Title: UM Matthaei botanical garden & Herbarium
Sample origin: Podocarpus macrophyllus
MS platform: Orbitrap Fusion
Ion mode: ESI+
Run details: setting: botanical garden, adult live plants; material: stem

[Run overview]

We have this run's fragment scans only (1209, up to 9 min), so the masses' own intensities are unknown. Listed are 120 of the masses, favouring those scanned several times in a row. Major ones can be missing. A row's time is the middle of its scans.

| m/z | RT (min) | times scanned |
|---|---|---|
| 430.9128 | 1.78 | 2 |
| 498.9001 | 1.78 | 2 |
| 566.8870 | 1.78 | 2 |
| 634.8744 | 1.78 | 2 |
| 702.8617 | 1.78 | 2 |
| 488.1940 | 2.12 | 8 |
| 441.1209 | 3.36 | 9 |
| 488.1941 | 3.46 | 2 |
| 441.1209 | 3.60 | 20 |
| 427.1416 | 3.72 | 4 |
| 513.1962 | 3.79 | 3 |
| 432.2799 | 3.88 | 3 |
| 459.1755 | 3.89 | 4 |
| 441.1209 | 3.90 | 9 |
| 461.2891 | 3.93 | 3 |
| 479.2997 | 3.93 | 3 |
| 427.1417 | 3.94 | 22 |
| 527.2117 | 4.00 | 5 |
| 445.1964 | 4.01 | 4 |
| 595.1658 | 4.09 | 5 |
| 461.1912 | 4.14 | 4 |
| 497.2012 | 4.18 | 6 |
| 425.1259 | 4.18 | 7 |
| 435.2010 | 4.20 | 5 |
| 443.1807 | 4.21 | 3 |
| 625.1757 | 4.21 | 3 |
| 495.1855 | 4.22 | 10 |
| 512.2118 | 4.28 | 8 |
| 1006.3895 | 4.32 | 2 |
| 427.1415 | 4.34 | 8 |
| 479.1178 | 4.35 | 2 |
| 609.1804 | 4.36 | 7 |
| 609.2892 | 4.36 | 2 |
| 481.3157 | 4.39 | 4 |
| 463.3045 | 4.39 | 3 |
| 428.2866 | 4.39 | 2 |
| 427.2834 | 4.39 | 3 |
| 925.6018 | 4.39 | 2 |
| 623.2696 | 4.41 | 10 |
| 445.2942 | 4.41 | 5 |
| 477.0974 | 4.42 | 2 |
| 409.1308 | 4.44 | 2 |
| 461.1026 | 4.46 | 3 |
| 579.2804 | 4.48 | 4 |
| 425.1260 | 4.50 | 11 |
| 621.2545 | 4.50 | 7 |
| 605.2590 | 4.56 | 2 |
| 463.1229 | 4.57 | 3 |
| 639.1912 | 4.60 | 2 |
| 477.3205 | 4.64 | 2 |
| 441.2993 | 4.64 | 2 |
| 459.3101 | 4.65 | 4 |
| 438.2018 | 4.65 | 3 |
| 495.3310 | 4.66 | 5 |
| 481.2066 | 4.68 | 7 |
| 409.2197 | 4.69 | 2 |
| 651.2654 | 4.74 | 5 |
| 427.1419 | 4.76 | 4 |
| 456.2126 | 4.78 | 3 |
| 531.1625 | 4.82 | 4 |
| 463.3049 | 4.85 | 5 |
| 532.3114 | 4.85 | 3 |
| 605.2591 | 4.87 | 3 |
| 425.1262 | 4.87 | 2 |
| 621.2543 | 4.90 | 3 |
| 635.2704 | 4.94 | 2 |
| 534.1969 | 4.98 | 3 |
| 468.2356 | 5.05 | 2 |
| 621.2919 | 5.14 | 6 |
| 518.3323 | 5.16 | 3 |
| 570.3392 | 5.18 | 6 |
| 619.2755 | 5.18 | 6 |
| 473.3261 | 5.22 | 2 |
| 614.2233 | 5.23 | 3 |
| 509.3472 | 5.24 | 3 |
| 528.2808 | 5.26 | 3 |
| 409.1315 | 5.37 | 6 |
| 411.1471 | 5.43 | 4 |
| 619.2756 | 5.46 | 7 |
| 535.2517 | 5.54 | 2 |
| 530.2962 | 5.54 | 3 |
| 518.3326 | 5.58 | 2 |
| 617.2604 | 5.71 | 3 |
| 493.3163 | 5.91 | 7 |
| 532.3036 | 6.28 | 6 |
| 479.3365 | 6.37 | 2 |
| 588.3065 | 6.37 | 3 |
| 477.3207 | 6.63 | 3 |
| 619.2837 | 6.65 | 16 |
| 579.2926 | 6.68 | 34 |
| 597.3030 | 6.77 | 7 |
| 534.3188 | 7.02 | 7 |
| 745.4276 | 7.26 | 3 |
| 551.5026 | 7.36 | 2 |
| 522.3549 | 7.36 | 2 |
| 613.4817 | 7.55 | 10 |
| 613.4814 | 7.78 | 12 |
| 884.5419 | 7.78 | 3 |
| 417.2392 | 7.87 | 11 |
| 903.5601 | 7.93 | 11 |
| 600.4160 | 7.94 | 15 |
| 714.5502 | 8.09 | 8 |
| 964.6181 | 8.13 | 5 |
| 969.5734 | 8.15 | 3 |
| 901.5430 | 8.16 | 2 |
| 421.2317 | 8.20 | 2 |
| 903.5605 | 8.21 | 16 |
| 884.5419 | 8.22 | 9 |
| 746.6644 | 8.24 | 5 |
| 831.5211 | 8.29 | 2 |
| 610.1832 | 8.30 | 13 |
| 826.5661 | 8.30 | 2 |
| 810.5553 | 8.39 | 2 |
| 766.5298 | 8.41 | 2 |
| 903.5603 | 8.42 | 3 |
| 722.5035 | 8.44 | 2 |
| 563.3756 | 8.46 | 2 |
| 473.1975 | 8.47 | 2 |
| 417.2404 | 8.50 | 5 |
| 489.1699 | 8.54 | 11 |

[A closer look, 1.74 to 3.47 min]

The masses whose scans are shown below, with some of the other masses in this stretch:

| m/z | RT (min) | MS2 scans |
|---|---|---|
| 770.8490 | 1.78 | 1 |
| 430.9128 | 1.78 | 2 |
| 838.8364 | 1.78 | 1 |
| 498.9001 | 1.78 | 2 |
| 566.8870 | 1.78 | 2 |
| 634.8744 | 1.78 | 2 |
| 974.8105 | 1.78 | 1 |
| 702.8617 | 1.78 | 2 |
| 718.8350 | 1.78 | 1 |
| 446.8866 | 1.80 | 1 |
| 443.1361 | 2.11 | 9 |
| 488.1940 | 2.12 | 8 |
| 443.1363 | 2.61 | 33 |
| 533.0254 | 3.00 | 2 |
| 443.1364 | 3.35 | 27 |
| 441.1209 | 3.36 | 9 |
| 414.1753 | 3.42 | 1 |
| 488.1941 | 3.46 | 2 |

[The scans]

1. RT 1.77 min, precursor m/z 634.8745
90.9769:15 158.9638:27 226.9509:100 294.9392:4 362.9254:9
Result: Reads as salt cluster ion.

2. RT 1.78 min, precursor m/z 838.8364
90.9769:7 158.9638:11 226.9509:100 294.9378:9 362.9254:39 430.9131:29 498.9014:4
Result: Reads as salt cluster ion.

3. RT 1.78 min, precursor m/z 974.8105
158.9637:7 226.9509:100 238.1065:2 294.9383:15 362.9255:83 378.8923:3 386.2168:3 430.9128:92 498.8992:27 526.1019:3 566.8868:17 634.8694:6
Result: Reads as salt cluster ion.

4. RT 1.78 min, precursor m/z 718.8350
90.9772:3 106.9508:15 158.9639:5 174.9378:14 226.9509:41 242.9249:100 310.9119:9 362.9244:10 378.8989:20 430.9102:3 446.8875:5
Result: Probably not a sample metabolite as such: salt cluster ion, C10H10O20Na10K+.

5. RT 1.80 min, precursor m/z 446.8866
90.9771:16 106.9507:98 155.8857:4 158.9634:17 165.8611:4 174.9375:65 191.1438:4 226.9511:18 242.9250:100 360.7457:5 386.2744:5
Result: Reads as inorganic or metal-containing ion.

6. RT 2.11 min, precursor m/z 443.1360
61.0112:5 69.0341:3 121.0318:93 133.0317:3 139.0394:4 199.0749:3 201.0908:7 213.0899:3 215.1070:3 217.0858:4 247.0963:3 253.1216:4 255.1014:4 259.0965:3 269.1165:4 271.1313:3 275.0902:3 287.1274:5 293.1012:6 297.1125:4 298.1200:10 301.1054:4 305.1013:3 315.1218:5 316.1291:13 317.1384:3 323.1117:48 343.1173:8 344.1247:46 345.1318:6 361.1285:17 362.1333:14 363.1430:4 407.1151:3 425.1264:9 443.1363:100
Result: Ion C20H27O9S+, likely [M+H]+ of C20H26O9S; structure open.
Assigned peaks: 61.0112 = C2H5S+; 121.0318 = C4H9O2S+; 201.0908 = C13H13O2+; 253.1216 = C17H17O2+; 269.1165 = C17H17O3+; 287.1274 = C17H19O4+; 298.1200 = C18H18O4+•; 343.1173 = C19H19O6+; 344.1247 = C19H20O6+•; 361.1285 = C19H21O7+; 425.1264 = C20H25O8S+; 443.1363 = C20H27O9S+ (precursor)

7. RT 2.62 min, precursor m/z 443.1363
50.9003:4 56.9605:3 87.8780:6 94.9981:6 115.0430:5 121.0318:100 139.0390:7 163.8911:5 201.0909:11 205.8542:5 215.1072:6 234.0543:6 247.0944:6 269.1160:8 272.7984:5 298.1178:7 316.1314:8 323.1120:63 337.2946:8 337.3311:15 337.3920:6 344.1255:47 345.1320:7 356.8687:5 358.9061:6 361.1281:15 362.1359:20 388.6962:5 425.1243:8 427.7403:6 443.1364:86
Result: Ion C20H27O9S+, likely [M+H]+ of C20H26O9S; structure open.
Assigned peaks: 121.0318 = C4H9O2S+; 139.0390 = C7H7O3+; 201.0909 = C13H13O2+; 215.1072 = C14H15O2+; 323.1120 = C16H19O7+; 344.1255 = C19H20O6+•; 361.1281 = C19H21O7+; 362.1359 = C19H22O7+•; 443.1364 = C20H27O9S+ (precursor)

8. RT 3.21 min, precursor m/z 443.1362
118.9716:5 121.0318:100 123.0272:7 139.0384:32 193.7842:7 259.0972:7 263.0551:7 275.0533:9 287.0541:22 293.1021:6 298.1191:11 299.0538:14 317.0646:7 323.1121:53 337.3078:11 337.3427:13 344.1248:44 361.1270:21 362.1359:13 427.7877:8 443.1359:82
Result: Best ion formula, uncertain: C20H27O9S+. A better scan would help confirm this.
Assigned peaks: 121.0318 = C4H9O2S+; 123.0272 = C7H7S+; 139.0384 = C7H7O3+; 259.0972 = C15H15O4+; 263.0551 = C13H11O6+; 293.1021 = C15H17O6+; 323.1121 = C16H19O7+; 344.1248 = C19H20O6+•; 362.1359 = C19H22O7+•; 443.1359 = C20H27O9S+ (precursor)

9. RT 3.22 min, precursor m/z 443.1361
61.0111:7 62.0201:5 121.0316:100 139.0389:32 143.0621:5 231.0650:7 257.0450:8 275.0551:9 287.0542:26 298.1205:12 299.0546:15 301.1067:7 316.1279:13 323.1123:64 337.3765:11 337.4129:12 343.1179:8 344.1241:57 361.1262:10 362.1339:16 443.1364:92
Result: Best ion formula, uncertain: C20H27O9S+. A better scan would help confirm this.
Assigned peaks: 61.0111 = C2H5S+; 121.0316 = C4H9O2S+; 139.0389 = C7H7O3+; 231.0650 = C13H11O4+; 275.0551 = C14H11O6+; 298.1205 = C18H18O4+•; 301.1067 = C17H17O5+; 323.1123 = C16H19O7+; 343.1179 = C19H19O6+; 443.1364 = C20H27O9S+ (precursor)

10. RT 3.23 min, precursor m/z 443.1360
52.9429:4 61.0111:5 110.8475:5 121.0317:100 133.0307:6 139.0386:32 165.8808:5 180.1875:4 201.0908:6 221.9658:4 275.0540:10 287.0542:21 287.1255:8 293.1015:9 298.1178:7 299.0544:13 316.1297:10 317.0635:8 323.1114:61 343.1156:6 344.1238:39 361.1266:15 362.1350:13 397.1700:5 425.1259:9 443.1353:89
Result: Best ion formula, uncertain: C20H27O9S+. A better scan would help confirm this.

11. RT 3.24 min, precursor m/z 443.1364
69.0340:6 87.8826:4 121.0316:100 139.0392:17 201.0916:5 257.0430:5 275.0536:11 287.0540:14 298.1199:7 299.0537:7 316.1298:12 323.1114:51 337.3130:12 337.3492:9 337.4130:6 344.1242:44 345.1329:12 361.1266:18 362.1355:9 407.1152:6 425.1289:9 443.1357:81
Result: Ion C20H27O9S+, likely [M+H]+ of C20H26O9S; structure open.

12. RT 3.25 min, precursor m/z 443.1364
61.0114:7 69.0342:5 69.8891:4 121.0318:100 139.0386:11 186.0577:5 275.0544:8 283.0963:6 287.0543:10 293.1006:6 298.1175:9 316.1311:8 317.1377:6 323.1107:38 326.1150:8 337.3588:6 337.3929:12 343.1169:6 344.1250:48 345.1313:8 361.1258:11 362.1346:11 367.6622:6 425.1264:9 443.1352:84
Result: Ion C20H27O9S+, likely [M+H]+ of C20H26O9S; structure open.
Assigned peaks: 61.0114 = C2H5S+; 69.0342 = C4H5O+; 121.0318 = C4H9O2S+; 139.0386 = C7H7O3+; 275.0544 = C14H11O6+; 283.0963 = C17H15O4+; 293.1006 = C19H17OS+; 317.1377 = C18H21O5+; 343.1169 = C19H19O6+; 344.1250 = C19H20O6+•; 425.1264 = C20H25O8S+; 443.1352 = C20H27O9S+ (precursor)

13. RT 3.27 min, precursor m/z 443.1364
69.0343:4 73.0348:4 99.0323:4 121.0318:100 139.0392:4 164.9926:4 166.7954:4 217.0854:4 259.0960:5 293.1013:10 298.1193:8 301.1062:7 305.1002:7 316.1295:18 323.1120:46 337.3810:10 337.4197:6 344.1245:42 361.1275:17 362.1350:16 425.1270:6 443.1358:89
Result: Ion C20H27O9S+, likely [M+H]+ of C20H26O9S; structure open.
Assigned peaks: 69.0343 = C4H5O+; 121.0318 = C4H9O2S+; 139.0392 = C7H7O3+; 217.0854 = C13H13O3+; 259.0960 = C15H15O4+; 293.1013 = C15H17O6+; 323.1120 = C16H19O7+; 361.1275 = C19H21O7+; 425.1270 = C20H25O8S+; 443.1358 = C20H27O9S+ (precursor)

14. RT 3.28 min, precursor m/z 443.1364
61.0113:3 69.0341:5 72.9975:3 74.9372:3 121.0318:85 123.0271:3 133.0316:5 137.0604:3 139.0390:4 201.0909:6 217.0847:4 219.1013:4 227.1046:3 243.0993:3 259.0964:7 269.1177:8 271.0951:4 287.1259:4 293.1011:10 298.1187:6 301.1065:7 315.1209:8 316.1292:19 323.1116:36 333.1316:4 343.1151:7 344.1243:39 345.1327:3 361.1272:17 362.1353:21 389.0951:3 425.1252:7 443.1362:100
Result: Ion C20H27O9S+, likely [M+H]+ of C20H26O9S; structure open.

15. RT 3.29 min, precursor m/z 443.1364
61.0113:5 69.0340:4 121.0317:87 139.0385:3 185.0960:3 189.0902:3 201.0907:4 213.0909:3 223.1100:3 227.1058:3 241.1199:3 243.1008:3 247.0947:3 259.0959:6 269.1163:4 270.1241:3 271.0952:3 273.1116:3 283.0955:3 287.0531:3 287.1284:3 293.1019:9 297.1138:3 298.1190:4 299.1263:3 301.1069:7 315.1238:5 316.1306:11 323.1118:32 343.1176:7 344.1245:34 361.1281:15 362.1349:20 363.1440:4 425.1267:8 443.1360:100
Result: Ion C20H27O9S+, likely [M+H]+ of C20H26O9S; structure open.
Assigned peaks: 61.0113 = C2H5S+; 69.0340 = C4H5O+; 121.0317 = C4H9O2S+; 201.0907 = C13H13O2+; 259.0959 = C15H15O4+; 293.1019 = C15H17O6+; 301.1069 = C17H17O5+; 315.1238 = C18H19O5+; 316.1306 = C18H20O5+•; 323.1118 = C16H19O7+; 343.1176 = C19H19O6+; 361.1281 = C19H21O7+; 363.1440 = C19H23O7+; 425.1267 = C20H25O8S+; 443.1360 = C20H27O9S+ (precursor)

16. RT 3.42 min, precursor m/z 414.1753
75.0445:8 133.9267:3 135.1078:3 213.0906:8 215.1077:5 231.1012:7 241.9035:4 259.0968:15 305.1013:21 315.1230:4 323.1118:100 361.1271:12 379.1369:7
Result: Best ion formula, uncertain: C19H28NO9+.
Assigned peaks: 75.0445 = C3H7O2+; 213.0906 = C14H13O2+; 215.1077 = C14H15O2+; 231.1012 = C14H15O3+; 305.1013 = C16H17O6+; 315.1230 = C18H19O5+; 323.1118 = C16H19O7+

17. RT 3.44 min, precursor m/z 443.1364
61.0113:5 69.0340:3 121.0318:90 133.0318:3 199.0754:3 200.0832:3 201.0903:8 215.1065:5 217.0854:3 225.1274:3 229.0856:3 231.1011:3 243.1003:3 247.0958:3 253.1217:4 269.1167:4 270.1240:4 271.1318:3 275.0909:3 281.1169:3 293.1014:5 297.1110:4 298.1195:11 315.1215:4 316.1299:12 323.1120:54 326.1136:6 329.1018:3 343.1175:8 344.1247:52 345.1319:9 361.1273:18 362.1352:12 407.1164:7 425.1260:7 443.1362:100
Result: Ion C20H27O9S+, likely [M+H]+ of C20H26O9S; structure open.
Assigned peaks: 61.0113 = C2H5S+; 121.0318 = C4H9O2S+; 201.0903 = C13H13O2+; 215.1065 = C14H15O2+; 269.1167 = C17H17O3+; 293.1014 = C15H17O6+; 298.1195 = C18H18O4+•; 316.1299 = C18H20O5+•; 323.1120 = C16H19O7+; 343.1175 = C19H19O6+; 344.1247 = C19H20O6+•; 362.1352 = C19H22O7+•; 407.1164 = C20H23O7S+; 425.1260 = C20H25O8S+; 443.1362 = C20H27O9S+ (precursor)

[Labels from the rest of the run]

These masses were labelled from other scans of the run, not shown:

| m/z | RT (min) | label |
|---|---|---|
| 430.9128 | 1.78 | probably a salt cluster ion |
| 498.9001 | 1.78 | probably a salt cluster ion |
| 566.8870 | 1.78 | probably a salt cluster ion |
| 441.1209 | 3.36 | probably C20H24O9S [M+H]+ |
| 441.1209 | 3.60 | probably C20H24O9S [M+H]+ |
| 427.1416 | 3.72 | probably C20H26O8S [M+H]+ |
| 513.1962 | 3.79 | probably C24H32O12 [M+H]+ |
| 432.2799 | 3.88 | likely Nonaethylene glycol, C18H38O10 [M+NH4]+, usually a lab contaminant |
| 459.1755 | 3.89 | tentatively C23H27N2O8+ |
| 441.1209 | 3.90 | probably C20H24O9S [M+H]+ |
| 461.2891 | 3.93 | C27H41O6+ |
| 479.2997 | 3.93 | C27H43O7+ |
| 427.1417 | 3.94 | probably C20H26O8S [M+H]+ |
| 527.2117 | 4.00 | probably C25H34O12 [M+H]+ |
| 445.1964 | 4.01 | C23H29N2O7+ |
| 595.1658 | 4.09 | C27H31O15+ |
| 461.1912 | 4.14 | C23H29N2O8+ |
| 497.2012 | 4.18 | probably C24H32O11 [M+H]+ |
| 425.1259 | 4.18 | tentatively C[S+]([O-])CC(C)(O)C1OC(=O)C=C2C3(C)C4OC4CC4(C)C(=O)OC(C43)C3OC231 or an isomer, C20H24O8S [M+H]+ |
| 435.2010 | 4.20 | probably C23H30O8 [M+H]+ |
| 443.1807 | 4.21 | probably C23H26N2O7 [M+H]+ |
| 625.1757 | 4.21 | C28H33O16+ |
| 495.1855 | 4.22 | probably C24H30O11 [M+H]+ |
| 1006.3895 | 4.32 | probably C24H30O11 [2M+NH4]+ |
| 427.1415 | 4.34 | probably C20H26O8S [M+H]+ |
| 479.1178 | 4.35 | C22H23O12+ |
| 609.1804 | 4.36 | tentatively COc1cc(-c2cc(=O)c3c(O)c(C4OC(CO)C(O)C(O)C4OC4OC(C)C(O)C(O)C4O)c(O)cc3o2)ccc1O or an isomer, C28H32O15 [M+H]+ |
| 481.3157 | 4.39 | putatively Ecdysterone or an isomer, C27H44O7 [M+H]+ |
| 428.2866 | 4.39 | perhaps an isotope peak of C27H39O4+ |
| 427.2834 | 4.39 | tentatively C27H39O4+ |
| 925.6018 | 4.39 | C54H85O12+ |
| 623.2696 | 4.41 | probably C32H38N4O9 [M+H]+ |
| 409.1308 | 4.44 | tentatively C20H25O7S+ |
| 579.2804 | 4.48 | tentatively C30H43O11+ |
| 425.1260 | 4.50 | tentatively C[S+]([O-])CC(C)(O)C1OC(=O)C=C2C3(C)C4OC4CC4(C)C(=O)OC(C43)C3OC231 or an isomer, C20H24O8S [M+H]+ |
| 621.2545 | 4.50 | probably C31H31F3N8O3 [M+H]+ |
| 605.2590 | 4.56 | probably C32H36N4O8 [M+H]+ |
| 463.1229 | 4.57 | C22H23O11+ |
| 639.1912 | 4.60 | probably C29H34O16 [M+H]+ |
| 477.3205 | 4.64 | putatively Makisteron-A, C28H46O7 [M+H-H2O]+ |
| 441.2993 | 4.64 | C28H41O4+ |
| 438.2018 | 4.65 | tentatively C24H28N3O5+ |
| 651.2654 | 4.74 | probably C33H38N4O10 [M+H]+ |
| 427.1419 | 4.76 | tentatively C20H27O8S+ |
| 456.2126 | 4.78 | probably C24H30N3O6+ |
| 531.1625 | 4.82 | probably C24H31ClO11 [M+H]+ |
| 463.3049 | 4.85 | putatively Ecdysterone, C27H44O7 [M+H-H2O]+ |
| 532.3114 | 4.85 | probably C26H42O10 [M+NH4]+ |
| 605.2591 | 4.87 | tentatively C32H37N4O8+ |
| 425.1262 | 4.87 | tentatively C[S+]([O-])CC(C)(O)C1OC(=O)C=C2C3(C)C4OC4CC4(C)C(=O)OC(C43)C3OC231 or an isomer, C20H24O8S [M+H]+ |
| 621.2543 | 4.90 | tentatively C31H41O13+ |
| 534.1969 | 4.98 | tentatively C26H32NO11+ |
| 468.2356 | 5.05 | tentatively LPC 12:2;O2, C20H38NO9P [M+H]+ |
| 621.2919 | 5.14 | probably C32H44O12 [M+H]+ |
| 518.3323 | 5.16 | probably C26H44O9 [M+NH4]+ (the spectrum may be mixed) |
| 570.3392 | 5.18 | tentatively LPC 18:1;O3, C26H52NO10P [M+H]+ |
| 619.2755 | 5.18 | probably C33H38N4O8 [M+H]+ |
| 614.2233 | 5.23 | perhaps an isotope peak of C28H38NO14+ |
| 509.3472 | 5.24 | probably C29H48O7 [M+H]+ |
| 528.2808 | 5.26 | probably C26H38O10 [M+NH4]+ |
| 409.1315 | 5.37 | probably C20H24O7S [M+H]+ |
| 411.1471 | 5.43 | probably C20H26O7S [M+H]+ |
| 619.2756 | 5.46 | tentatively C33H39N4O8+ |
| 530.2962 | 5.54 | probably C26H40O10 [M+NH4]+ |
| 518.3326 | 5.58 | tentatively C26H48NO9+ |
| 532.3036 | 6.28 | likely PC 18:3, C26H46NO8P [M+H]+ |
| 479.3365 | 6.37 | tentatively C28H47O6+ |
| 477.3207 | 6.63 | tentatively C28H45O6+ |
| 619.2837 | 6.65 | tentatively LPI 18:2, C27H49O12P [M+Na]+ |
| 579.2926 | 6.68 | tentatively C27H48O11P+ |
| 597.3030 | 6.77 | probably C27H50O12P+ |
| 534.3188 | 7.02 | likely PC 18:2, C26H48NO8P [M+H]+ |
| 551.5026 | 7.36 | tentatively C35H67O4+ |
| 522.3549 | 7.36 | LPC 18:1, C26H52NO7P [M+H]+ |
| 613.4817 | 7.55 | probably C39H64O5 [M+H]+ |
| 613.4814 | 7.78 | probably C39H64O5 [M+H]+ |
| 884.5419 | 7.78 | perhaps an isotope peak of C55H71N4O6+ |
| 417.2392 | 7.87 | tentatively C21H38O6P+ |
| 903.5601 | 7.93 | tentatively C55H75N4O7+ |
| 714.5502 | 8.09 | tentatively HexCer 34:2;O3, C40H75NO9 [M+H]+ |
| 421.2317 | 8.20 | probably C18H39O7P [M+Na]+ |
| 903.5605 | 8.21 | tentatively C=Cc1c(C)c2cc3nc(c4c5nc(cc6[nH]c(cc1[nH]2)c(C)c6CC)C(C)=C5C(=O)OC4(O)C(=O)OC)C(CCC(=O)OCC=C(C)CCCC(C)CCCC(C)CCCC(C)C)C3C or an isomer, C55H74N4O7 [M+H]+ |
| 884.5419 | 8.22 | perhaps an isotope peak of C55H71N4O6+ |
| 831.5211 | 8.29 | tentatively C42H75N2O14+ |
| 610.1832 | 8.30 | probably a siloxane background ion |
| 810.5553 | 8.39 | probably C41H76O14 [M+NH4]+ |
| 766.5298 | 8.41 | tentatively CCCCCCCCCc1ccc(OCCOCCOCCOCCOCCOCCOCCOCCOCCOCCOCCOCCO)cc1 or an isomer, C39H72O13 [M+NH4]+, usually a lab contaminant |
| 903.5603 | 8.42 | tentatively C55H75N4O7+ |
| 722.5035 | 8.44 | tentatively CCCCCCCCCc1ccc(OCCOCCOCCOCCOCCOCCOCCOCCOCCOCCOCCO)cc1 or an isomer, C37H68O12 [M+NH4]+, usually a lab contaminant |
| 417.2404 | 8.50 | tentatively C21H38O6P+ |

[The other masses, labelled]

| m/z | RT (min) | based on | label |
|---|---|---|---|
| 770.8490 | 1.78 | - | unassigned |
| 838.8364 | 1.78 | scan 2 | probably a salt cluster ion |
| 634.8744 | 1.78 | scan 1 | probably a salt cluster ion |
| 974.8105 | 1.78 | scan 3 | probably a salt cluster ion |
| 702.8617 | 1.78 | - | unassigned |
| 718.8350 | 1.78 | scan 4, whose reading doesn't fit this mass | unassigned |
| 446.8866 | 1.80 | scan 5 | probably an inorganic or metal-containing ion |
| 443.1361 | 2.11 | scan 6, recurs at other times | probably C20H26O9S [M+H]+ (perhaps background, or a peak's tail) |
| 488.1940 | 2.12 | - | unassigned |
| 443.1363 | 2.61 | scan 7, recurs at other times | probably C20H26O9S [M+H]+ (perhaps background, or a peak's tail) |
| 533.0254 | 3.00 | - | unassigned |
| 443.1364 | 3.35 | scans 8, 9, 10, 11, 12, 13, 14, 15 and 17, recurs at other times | probably C20H26O9S [M+H]+ (perhaps background, or a peak's tail) |
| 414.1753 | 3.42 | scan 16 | tentatively C19H28NO9+ |
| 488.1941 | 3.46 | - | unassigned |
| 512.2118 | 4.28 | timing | probably [M+NH4]+ of the molecule that gives 495.1855 (C24H30O11) |
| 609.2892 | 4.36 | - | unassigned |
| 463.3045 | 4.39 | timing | probably [M+H-H2O]+ of the molecule that gives 481.3157 (putatively Ecdysterone or an isomer) |
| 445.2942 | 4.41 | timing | probably [M+H-2H2O]+ of the molecule that gives 481.3157 (putatively Ecdysterone or an isomer) |
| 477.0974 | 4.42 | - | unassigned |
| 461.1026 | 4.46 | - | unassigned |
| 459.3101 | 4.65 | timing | probably [M+H-2H2O]+ of the molecule that gives 477.3205 (putatively Makisteron-A) |
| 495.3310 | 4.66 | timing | probably [M+H]+ of the molecule that gives 477.3205 (putatively Makisteron-A) |
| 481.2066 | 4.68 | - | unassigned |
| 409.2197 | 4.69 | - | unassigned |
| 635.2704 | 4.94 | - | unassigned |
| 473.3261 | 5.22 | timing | probably [M+H-2H2O]+ of the molecule that gives 509.3472 (C29H48O7) |
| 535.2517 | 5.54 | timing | probably [M+Na]+ of the molecule that gives 530.2962 (C26H40O10) |
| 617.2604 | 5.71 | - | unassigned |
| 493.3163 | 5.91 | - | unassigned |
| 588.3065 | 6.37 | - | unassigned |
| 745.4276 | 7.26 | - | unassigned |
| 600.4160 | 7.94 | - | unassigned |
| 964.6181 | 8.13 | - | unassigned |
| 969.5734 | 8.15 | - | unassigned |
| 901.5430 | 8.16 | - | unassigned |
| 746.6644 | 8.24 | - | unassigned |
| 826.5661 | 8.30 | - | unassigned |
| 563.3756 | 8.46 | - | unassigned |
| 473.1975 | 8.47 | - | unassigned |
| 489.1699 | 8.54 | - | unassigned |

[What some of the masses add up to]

- At 4.22 min, 2 masses probably come from one molecule, C24H30O11: 495.1855 [M+H]+ and 512.2118 [M+NH4]+.
- At 4.39 min, 3 masses probably come from one molecule, putatively Ecdysterone or an isomer (C27H44O7): 481.3157 [M+H]+, 463.3045 [M+H-H2O]+ and 445.2942 [M+H-2H2O]+.
- At 4.64 min, 3 masses probably come from one molecule, putatively Makisteron-A (C28H46O7): 477.3205 [M+H-H2O]+, 495.3310 [M+H]+ and 459.3101 [M+H-2H2O]+.
- At 5.24 min, 2 masses probably come from one molecule, C29H48O7: 509.3472 [M+H]+ and 473.3261 [M+H-2H2O]+.
- At 5.54 min, 2 masses probably come from one molecule, C26H40O10: 530.2962 [M+NH4]+ and 535.2517 [M+Na]+.